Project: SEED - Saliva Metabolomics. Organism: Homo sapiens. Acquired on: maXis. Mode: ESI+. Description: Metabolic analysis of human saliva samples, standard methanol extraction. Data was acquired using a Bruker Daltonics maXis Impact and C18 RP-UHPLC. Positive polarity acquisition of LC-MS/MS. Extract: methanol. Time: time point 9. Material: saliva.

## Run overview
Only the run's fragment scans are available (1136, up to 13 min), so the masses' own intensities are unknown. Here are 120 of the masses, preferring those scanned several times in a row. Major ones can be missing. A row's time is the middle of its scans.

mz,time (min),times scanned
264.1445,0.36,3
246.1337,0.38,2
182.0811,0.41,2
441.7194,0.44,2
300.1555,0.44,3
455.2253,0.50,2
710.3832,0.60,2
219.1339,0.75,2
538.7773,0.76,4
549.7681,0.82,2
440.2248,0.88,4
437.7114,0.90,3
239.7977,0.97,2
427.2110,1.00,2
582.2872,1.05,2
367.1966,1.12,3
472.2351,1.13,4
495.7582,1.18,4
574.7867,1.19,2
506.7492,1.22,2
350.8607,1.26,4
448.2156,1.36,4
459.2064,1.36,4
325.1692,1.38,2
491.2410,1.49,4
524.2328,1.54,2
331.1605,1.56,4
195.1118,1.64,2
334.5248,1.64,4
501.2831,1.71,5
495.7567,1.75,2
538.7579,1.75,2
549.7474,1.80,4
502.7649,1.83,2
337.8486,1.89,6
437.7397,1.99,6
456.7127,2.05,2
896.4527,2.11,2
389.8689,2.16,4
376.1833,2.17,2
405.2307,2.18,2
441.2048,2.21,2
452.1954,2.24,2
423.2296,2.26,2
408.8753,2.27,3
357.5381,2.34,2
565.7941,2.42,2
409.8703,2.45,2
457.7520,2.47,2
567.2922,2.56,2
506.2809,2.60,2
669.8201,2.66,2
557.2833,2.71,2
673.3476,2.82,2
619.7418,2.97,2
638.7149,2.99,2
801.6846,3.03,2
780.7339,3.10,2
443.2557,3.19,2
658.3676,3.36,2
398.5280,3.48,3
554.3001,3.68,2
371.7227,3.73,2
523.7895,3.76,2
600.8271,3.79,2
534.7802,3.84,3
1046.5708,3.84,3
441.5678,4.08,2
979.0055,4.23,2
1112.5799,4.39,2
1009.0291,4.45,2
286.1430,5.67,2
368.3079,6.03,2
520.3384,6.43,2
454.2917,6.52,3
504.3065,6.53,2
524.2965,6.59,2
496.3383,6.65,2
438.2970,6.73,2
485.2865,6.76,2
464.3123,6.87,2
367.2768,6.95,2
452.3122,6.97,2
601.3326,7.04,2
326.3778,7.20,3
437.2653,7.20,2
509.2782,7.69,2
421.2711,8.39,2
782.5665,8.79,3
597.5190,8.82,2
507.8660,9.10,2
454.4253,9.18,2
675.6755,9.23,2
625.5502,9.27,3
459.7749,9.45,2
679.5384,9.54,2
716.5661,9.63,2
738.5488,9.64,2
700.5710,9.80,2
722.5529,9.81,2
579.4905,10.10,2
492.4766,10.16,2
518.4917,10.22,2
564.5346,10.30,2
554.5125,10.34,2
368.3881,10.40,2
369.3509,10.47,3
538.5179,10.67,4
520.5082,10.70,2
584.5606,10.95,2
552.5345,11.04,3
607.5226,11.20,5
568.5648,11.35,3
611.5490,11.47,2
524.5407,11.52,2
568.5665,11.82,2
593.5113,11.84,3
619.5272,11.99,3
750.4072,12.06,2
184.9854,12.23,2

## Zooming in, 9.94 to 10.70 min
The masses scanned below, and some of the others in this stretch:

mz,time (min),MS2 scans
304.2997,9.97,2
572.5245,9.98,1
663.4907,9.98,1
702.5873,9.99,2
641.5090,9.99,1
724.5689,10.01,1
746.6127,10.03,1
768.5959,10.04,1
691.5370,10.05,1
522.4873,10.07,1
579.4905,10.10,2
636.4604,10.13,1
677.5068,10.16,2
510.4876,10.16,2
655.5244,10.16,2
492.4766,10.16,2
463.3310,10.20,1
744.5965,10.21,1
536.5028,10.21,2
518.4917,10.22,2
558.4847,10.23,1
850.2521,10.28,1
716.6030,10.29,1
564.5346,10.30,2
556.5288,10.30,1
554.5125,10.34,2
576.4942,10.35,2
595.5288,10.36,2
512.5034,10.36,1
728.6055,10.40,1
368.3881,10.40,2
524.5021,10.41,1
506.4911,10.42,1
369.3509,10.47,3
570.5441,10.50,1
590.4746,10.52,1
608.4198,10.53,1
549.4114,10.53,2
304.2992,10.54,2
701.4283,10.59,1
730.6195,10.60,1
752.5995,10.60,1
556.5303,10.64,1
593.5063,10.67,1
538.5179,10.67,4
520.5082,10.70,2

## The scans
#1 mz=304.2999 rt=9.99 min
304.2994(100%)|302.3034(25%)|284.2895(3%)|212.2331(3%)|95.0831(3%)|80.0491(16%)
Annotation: Best ion formula, uncertain: C21H38N+.

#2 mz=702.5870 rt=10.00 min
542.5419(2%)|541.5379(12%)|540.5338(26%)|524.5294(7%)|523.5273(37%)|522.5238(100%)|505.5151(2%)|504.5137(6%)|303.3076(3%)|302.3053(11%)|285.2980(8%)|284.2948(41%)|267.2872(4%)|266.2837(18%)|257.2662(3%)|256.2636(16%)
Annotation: A weak lead: HexCer 34:0;O2, C40H79NO8, [M+H]+. Estimated probability 0.64.
Fragment ions: m/z 540.5338 C34H70NO3+ (C6H10O5 lost) | m/z 522.5238 C34H68NO2+ (C6H12O6 lost) | m/z 504.5137 C34H66NO+ (C6H14O7 lost) | m/z 302.3053 C18H40NO2+ | m/z 284.2948 C18H38NO+ | m/z 266.2837 C18H36N+ | m/z 256.2636 C16H34NO+

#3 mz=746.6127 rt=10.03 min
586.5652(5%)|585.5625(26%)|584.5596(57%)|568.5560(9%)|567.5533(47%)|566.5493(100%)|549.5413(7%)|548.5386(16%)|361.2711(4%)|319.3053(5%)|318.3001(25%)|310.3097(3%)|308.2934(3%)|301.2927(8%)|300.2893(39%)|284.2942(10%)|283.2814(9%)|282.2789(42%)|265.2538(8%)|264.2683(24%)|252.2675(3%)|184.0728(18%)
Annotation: C42H84NO9+; most likely C42H83NO9 as [M+H]+. No structure assigned. Estimated probability 0.98. Class: Fatty Acyls.
Fragment ions: m/z 584.5596 C36H74NO4+ (C6H10O5 lost) | m/z 566.5493 C36H72NO3+ (C6H12O6 lost) | m/z 548.5386 C36H70NO2+ (C6H14O7 lost) | m/z 361.2711 C23H37O3+ | m/z 318.3001 C18H40NO3+ | m/z 300.2893 C18H38NO2+ | m/z 284.2942 C18H38NO+ | m/z 282.2789 C18H36NO+ | m/z 264.2683 C18H34N+

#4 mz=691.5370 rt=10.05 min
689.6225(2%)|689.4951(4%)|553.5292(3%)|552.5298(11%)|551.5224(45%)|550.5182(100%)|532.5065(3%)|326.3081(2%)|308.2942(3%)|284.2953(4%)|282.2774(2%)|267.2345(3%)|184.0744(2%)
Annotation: Best ion formula, uncertain: C37H76N2O7P+. Estimated probability 0.59.
Fragment ions: m/z 550.5182 C35H68NO3+ (C2H8NO4P lost)

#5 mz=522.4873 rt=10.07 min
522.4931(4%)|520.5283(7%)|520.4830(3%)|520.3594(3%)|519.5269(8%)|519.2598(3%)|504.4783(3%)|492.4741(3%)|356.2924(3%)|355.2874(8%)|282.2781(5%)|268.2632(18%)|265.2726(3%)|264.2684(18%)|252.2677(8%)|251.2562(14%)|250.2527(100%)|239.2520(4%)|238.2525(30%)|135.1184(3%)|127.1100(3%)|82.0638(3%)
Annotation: A weak lead: Cer 33:2;O2, C33H63NO3, [M+H]+. Estimated probability 0.57.
Fragment ions: m/z 282.2781 C18H36NO+ | m/z 268.2632 C17H34NO+ | m/z 264.2684 C18H34N+ | m/z 252.2677 C17H34N+ | m/z 250.2527 C17H32N+ | m/z 238.2525 C16H32N+

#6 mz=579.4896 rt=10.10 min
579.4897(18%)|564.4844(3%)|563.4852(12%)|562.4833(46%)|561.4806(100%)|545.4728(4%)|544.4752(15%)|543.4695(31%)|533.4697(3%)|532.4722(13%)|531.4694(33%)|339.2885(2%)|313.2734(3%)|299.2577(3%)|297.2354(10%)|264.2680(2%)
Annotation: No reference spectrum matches. Tentative formulas, best first: C36H68O3P+, score 0.13. Mass differences fit H2O to 561.4806, 2 H2O to 543.4695.

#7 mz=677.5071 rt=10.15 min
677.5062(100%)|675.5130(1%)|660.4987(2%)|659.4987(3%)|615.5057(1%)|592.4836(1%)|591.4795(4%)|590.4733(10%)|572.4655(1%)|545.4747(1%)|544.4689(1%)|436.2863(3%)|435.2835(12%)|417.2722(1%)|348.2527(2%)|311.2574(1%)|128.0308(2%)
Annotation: C37H70N2NaO7+; most likely C37H70N2O7 as [M+Na]+. No structure assigned. Estimated probability 0.99. Class: Carboxylic acids and derivatives.
Fragment ions: m/z 677.5062 C37H70N2NaO7+ precursor | m/z 659.4987 C37H68N2NaO6+ (H2O lost) | m/z 615.5057 C36H68N2NaO4+ (CH2O3 lost) | m/z 545.4747 C32H65O6+ (C5H5N2NaO lost) | m/z 435.2835 C22H40N2NaO5+ | m/z 417.2722 C22H38N2NaO4+ | m/z 348.2527 C21H34NO3+ | m/z 311.2574 C19H35O3+ | m/z 128.0308 C3H7NNaO3+
Structure candidates for C37H70N2O7 [M+Na]+, most likely first: CC(C)CCCCCCCCCCCC(=O)OC(CCCCCCCCCCCC(C)C)CC(=O)NCC(=O)NC(CO)C(=O)O, p=0.48 | NAGlySer 15:0/17:0, CCCCCCCCCCCCCCC(=O)OC(CCCCCCCC)CCCCCCCC(=O)NCC(=O)NC(CO)C(=O)O, p=0.07 | CCCC(C)CCCCCCCCCC(CC(=O)NCC(=O)NC(CO)C(=O)O)OC(=O)CCCCCCCCCCCC(C)C, p=0.05 | none of these, p=0.40

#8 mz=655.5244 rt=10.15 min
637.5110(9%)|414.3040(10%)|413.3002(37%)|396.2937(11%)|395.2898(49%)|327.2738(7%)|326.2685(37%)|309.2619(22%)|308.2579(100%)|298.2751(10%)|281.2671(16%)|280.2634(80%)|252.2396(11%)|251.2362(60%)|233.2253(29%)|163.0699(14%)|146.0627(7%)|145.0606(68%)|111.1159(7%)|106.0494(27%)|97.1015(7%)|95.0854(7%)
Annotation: Appears at about the same time as scan 7, and together they fit one molecule, C37H70N2O7, as [M+Na]+ there and [M+H]+ here. That would make the ion C37H71N2O7+.
Fragment ions: m/z 637.5110 C37H69N2O6+ (H2O lost) | m/z 413.3002 C22H41N2O5+ | m/z 395.2898 C22H39N2O4+ | m/z 326.2685 C19H36NO3+ | m/z 308.2579 C19H34NO2+ | m/z 280.2634 C18H34NO+ | m/z 251.2362 C17H31O+ | m/z 233.2253 C17H29+ | m/z 163.0699 C5H11N2O4+ | m/z 145.0606 C5H9N2O3+ | m/z 111.1159 C8H15+ | m/z 106.0494 C3H8NO3+ | m/z 97.1015 C7H13+ | m/z 95.0854 C7H11+
Structure candidates for C37H70N2O7 [M+H]+, most likely first: CC(C)CCCCCCCCCCCC(=O)OC(CCCCCCCCCCCC(C)C)CC(=O)NCC(=O)NC(CO)C(=O)O, p=0.49 | NAGlySer 15:0/17:0, CCCCCCCCCCCCCCC(=O)OC(CCCCCCCC)CCCCCCCC(=O)NCC(=O)NC(CO)C(=O)O, p=0.05 | none of these, p=0.46

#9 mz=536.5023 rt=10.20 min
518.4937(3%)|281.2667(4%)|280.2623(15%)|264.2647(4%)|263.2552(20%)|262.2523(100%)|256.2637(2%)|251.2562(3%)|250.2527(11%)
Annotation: A weak lead: Cer 34:2;O2, C34H65NO3, [M+H]+. Estimated probability 0.54.
Fragment ions: m/z 280.2623 C18H34NO+ | m/z 262.2523 C18H32N+ | m/z 250.2527 C17H32N+

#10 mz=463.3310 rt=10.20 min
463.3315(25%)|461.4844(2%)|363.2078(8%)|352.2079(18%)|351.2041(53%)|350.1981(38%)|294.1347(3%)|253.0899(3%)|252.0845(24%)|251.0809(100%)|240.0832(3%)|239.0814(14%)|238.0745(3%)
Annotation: [M+H]+ of C30H42N2O2; a weak lead is 1,4-bis(octylamino)anthracene-9,10-dione, CCCCCCCCNc1ccc(NCCCCCCCC)c2c1C(=O)c1ccccc1C2=O or something close to it. Estimated probability 0.52. Class: Anthracenes.
Fragment ions: m/z 463.3315 C30H43N2O2+ precursor | m/z 363.2078 C23H27N2O2+ (C7H16 lost) | m/z 351.2041 C22H27N2O2+ (C8H16 lost) | m/z 350.1981 C22H26N2O2+• | m/z 251.0809 C15H11N2O2+ | m/z 239.0814 C14H11N2O2+
Structure candidates for C30H42N2O2 [M+H]+, most likely first: 1,4-bis(octylamino)anthracene-9,10-dione, CCCCCCCCNc1ccc(NCCCCCCCC)c2c1C(=O)c1ccccc1C2=O, p=0.26 | 1,4-bis(2-ethylhexylamino)anthracene-9,10-dione, CCCCC(CC)CNc1ccc(NCC(CC)CCCC)c2c1C(=O)c1ccccc1C2=O, p=0.26 | none of these, p=0.48

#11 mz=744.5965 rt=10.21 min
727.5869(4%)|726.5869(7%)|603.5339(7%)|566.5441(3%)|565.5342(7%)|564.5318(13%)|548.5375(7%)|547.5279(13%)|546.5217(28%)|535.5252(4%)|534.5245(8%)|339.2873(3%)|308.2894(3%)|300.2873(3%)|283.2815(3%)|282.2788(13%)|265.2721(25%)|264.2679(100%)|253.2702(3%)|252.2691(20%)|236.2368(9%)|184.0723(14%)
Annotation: A weak lead: HexCer 36:1;O3, C42H81NO9, [M+H]+. Estimated probability 0.60.
Fragment ions: m/z 726.5869 C42H80NO8+ (H2O lost) | m/z 603.5339 C39H71O4+ | m/z 565.5342 C40H69O+ | m/z 564.5318 C36H70NO3+ (C6H12O6 lost) | m/z 548.5375 C36H70NO2+ (C6H12O7 lost) | m/z 546.5217 C36H68NO2+ (C6H14O7 lost) | m/z 535.5252 C39H67+ | m/z 534.5245 C35H68NO2+ | m/z 282.2788 C18H36NO+ | m/z 264.2679 C18H34N+ | m/z 252.2691 C17H34N+ | m/z 236.2368 C16H30N+

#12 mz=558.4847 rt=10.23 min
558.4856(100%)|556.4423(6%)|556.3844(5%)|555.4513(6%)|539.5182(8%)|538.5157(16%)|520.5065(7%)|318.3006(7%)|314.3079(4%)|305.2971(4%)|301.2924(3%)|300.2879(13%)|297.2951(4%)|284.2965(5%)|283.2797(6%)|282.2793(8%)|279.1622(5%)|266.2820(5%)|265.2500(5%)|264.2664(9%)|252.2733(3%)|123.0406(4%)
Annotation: Elutes with scan 9, and together they fit one molecule, C34H65NO3, as [M+H]+ there and [M+Na]+ here. So this ion is probably C34H65NNaO3+.

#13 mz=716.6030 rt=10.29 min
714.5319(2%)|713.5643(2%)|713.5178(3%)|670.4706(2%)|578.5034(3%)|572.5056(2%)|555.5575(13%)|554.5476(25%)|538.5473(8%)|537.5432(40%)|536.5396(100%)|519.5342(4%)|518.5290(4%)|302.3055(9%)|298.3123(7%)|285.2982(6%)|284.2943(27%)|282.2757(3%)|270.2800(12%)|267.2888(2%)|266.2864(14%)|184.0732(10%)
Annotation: A weak lead: HexCer 35:0;O2, C41H81NO8, [M+H]+. Estimated probability 0.61.
Fragment ions: m/z 554.5476 C35H72NO3+ (C6H10O5 lost) | m/z 536.5396 C35H70NO2+ (C6H12O6 lost) | m/z 302.3055 C18H40NO2+ | m/z 284.2943 C18H38NO+

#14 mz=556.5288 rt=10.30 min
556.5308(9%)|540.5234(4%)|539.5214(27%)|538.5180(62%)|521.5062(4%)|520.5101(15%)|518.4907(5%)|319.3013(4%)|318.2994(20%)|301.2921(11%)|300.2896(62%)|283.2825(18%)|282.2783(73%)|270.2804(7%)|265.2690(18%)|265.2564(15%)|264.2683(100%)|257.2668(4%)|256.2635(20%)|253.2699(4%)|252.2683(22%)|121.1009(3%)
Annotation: A weak lead: Cer 34:0;O3, C34H69NO4, [M+H]+. Estimated probability 0.58.
Fragment ions: m/z 556.5308 C34H70NO4+ precursor | m/z 538.5180 C34H68NO3+ (H2O lost) | m/z 520.5101 C34H66NO2+ (2 H2O lost) | m/z 318.2994 C18H40NO3+ | m/z 300.2896 C18H38NO2+ | m/z 282.2783 C18H36NO+ | m/z 264.2683 C18H34N+ | m/z 256.2635 C16H34NO+ | m/z 252.2683 C17H34N+

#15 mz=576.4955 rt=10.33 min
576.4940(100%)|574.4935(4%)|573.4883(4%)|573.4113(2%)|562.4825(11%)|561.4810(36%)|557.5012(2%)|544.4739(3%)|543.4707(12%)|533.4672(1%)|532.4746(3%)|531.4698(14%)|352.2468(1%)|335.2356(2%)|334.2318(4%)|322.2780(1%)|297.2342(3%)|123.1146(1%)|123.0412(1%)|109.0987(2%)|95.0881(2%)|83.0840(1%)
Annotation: Composition C34H67NNaO4+; not identified further. Another ion of the same compound would help confirm this.

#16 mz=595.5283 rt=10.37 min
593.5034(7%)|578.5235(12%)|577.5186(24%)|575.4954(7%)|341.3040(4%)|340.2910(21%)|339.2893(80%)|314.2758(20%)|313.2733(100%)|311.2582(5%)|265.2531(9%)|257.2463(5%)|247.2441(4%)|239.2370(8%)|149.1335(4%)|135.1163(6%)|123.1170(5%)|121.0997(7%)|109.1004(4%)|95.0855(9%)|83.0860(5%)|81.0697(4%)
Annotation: Best ion formula, uncertain: C37H71O5+.
Fragment ions: m/z 577.5186 C37H69O4+ (H2O lost) | m/z 339.2893 C21H39O3+ | m/z 313.2733 C19H37O3+ | m/z 311.2582 C19H35O3+ | m/z 265.2531 C18H33O+ | m/z 257.2463 C16H33O2+ | m/z 239.2370 C16H31O+ | m/z 135.1163 C10H15+ | m/z 123.1170 C9H15+ | m/z 109.1004 C8H13+ | m/z 95.0855 C7H11+ | m/z 83.0860 C6H11+

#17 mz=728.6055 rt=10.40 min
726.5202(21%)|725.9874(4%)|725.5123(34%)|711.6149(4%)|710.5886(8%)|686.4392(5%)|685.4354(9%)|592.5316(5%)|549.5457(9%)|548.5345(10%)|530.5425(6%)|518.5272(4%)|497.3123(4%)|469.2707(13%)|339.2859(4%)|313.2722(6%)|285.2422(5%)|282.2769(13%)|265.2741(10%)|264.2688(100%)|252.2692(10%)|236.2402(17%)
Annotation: Lipid: HexCer 18:1;O2/18:0 (C42H81NO8, [M+H]+). Double-bond positions are not determined.
Fragment ions: m/z 710.5886 C42H80NO7+ (H2O lost) | m/z 592.5316 C37H70NO4+ (C5H12O4 lost) | m/z 313.2722 C19H37O3+ | m/z 285.2422 C17H33O3+ | m/z 282.2769 C18H36NO+ | m/z 264.2688 C18H34N+ | m/z 252.2692 C17H34N+

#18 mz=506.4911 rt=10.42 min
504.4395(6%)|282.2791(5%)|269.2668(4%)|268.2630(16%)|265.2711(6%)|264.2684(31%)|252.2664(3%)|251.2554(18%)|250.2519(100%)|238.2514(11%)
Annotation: Lipid: Cer 33:1;O2 (C33H65NO3, [M+H-H2O]+).
Fragment ions: m/z 282.2791 C18H36NO+ | m/z 268.2630 C17H34NO+ | m/z 264.2684 C18H34N+ | m/z 250.2519 C17H32N+ | m/z 238.2514 C16H32N+

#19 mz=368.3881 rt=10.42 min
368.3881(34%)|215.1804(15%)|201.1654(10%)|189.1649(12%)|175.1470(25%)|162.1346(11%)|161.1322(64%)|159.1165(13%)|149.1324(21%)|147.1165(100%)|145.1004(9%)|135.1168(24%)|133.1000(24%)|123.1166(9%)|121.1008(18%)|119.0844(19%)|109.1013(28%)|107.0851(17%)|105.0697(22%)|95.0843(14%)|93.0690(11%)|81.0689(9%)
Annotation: Best ion formula, uncertain: C24H50NO+. A better scan would help confirm this.

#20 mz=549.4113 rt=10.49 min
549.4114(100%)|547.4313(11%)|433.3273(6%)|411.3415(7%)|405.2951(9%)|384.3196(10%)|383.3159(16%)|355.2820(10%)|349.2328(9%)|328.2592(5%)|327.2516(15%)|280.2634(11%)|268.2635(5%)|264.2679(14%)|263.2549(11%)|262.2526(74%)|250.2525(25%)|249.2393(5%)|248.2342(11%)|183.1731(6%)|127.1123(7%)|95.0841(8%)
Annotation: Best ion formula, uncertain: C31H58NaO6+. A better scan would help confirm this. Some main peaks are unassigned, so the spectrum may be mixed.

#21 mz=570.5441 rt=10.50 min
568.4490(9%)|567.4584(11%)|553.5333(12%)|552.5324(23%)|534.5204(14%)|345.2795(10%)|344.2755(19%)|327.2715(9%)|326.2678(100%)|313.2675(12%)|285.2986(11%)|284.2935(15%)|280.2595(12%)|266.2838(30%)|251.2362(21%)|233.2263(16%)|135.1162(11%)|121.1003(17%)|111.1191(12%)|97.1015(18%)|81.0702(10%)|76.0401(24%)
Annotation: Best ion formula, uncertain: C35H72NO4+. Estimated probability 0.82.
Fragment ions: m/z 552.5324 C35H70NO3+ (H2O lost) | m/z 534.5204 C35H68NO2+ (2 H2O lost) | m/z 284.2935 C18H38NO+ | m/z 266.2838 C18H36N+ | m/z 251.2362 C17H31O+ | m/z 233.2263 C17H29+ | m/z 135.1162 C10H15+ | m/z 121.1003 C9H13+ | m/z 97.1015 C7H13+ | m/z 81.0702 C6H9+ | m/z 76.0401 C2H6NO2+

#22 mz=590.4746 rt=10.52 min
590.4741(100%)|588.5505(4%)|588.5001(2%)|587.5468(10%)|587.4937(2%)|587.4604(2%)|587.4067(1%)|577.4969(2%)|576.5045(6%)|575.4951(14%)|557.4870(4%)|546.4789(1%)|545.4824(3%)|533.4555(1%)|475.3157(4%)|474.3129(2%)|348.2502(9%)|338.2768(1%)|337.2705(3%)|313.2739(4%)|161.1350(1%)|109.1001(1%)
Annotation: Best ion formula, uncertain: C34H65NNaO5+. A better scan would help confirm this.

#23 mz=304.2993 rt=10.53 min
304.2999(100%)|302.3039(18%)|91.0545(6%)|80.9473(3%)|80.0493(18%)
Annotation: Composition C21H38N+; not identified further. Estimated probability 1.00. Class: Pyridines and derivatives.
Fragment ions: m/z 304.2999 C21H38N+ precursor | m/z 91.0545 C7H7+ | m/z 80.0493 C5H6N+

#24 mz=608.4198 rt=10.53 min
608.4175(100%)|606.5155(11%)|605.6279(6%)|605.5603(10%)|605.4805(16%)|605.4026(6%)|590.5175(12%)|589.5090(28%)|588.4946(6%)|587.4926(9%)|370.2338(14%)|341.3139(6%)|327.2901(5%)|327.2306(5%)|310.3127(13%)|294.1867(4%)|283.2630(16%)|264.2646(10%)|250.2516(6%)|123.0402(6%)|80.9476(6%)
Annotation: Best ion formula, uncertain: C36H60NNaO3P+. Another ion of the same compound would help confirm this.

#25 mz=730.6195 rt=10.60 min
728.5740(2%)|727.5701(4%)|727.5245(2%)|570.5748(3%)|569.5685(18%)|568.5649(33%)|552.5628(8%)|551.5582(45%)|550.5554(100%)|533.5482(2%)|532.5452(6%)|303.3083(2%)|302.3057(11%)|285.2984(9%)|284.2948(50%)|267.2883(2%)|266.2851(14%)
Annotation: Likely the lipid HexCer 36:0;O2 (C42H83NO8, [M+H]+). Estimated probability 0.84.
Fragment ions: m/z 568.5649 C36H74NO3+ (C6H10O5 lost) | m/z 550.5554 C36H72NO2+ (C6H12O6 lost) | m/z 532.5452 C36H70NO+ (C6H14O7 lost) | m/z 302.3057 C18H40NO2+ | m/z 284.2948 C18H38NO+

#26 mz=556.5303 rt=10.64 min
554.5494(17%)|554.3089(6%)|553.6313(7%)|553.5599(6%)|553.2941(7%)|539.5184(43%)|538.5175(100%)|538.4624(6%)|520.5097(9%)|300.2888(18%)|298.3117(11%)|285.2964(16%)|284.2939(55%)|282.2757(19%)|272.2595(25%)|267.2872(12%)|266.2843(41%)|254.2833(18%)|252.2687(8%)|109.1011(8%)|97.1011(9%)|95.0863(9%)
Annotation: Likely the lipid Cer 34:0;O3 (C34H69NO4, [M+H]+). Estimated probability 0.82.
Fragment ions: m/z 538.5175 C34H68NO3+ (H2O lost) | m/z 520.5097 C34H66NO2+ (2 H2O lost) | m/z 300.2888 C18H38NO2+ | m/z 284.2939 C18H38NO+ | m/z 266.2843 C18H36N+ | m/z 254.2833 C17H36N+ | m/z 252.2687 C17H34N+ | m/z 109.1011 C8H13+ | m/z 97.1011 C7H13+

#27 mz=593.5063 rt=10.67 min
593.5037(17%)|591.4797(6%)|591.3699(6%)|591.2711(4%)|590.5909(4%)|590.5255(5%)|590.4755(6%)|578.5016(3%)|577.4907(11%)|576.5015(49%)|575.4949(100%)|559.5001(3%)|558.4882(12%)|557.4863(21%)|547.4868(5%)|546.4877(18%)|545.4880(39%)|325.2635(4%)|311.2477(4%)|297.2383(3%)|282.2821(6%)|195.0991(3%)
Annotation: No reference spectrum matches. Tentative formulas, best first: C36H69N2O2S+, score 0.60. Top candidate: [M+H]+ of C36H68N2O2S. If C36H69N2O2S+: assigned ions: 575.4949 C36H67N2OS+, 557.4863 C36H65N2S+, 545.4880 C35H65N2S+, 325.2635 C22H33N2+, 311.2477 C21H31N2+. Mass differences fit H2O to 575.4949, 2 H2O to 557.4863.

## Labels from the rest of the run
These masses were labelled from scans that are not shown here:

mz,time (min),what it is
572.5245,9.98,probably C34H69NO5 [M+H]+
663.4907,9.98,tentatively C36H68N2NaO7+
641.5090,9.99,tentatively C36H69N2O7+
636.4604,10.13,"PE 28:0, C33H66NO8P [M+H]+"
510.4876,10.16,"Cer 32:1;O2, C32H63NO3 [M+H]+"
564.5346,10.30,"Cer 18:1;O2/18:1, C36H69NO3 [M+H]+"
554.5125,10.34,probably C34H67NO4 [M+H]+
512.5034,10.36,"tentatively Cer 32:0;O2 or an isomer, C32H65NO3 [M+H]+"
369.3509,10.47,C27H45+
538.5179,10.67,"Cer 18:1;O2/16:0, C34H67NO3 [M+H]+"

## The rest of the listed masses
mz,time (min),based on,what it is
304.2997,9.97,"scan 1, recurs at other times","tentatively C21H38N+ (perhaps background, or a peak's tail)"
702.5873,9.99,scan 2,"tentatively HexCer 34:0;O2, C40H79NO8 [M+H]+"
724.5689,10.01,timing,probably [M+Na]+ of the molecule that gives 702.5873 (tentatively HexCer 34:0;O2)
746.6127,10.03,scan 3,probably C42H83NO9 [M+H]+
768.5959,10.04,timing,probably [M+Na]+ of the molecule that gives 746.6127 (C42H83NO9)
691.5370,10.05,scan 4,tentatively C37H76N2O7P+
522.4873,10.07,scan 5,"tentatively Cer 33:2;O2, C33H63NO3 [M+H]+"
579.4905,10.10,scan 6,not assigned
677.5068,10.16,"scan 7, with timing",probably [M+Na]+ of the molecule that gives 655.5244 (C37H70N2O7)
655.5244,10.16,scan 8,probably C37H70N2O7 [M+H]+
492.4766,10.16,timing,probably [M+H-H2O]+ of the molecule that gives 510.4876 (Cer 32:1;O2)
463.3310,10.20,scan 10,"tentatively 1,4-bis(octylamino)anthracene-9,10-dione or an isomer, C30H42N2O2 [M+H]+, usually a lab contaminant"
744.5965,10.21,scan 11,"tentatively HexCer 36:1;O3, C42H81NO9 [M+H]+"
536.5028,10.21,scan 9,"tentatively Cer 34:2;O2, C34H65NO3 [M+H]+"
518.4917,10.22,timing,probably [M+H-H2O]+ of the molecule that gives 536.5028 (tentatively Cer 34:2;O2)
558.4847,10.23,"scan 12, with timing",probably [M+Na]+ of the molecule that gives 536.5028 (tentatively Cer 34:2;O2)
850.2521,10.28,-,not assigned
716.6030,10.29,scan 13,"tentatively HexCer 35:0;O2, C41H81NO8 [M+H]+"
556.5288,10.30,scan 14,"tentatively Cer 34:0;O3, C34H69NO4 [M+H]+"
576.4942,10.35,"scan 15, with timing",probably [M+Na]+ of the molecule that gives 554.5125 (C34H67NO4)
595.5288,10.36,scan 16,tentatively C37H71O5+
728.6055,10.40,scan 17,"HexCer 18:1;O2/18:0, C42H81NO8 [M+H]+"
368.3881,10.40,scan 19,tentatively C24H50NO+
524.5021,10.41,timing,probably [M+H]+ of the molecule that gives 506.4911 (Cer 33:1;O2)
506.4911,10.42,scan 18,"Cer 33:1;O2, C33H65NO3 [M+H-H2O]+"
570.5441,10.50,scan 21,tentatively C35H72NO4+
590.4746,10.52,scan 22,tentatively C34H65NNaO5+
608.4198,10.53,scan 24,tentatively C36H60NNaO3P+
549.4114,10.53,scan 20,tentatively C31H58NaO6+ (the spectrum may be mixed)
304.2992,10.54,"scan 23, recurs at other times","C21H38N+ (perhaps background, or a peak's tail)"
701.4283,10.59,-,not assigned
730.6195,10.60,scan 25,"likely HexCer 36:0;O2, C42H83NO8 [M+H]+"
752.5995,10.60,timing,probably [M+Na]+ of the molecule that gives 730.6195 (likely HexCer 36:0;O2)
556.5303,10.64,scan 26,"likely Cer 34:0;O3, C34H69NO4 [M+H]+"
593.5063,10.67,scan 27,not assigned
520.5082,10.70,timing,probably [M+H-H2O]+ of the molecule that gives 538.5179 (Cer 18:1;O2/16:0)

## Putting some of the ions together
- At 9.99 min, 2 masses probably come from one molecule, tentatively HexCer 34:0;O2 (C40H79NO8): 702.5873 [M+H]+ and 724.5689 [M+Na]+.
- At 10.03 min, 2 masses probably come from one molecule, C42H83NO9: 746.6127 [M+H]+ and 768.5959 [M+Na]+.
- At 10.16 min, 2 masses probably come from one molecule, Cer 32:1;O2 (C32H63NO3): 510.4876 [M+H]+ and 492.4766 [M+H-H2O]+.
- At 10.16 min, 2 masses probably come from one molecule, C37H70N2O7: 655.5244 [M+H]+ and 677.5068 [M+Na]+.
- At 10.21 min, 3 masses probably come from one molecule, tentatively Cer 34:2;O2 (C34H65NO3): 536.5028 [M+H]+, 558.4847 [M+Na]+ and 518.4917 [M+H-H2O]+.
- At 10.34 min, 2 masses probably come from one molecule, C34H67NO4: 554.5125 [M+H]+ and 576.4942 [M+Na]+.
- At 10.42 min, 2 masses probably come from one molecule, Cer 33:1;O2 (C33H65NO3): 506.4911 [M+H-H2O]+ and 524.5021 [M+H]+.
- At 10.60 min, 2 masses probably come from one molecule, likely HexCer 36:0;O2 (C42H83NO8): 730.6195 [M+H]+ and 752.5995 [M+Na]+.
- At 10.67 min, 2 masses probably come from one molecule, Cer 18:1;O2/16:0 (C34H67NO3): 538.5179 [M+H]+ and 520.5082 [M+H-H2O]+.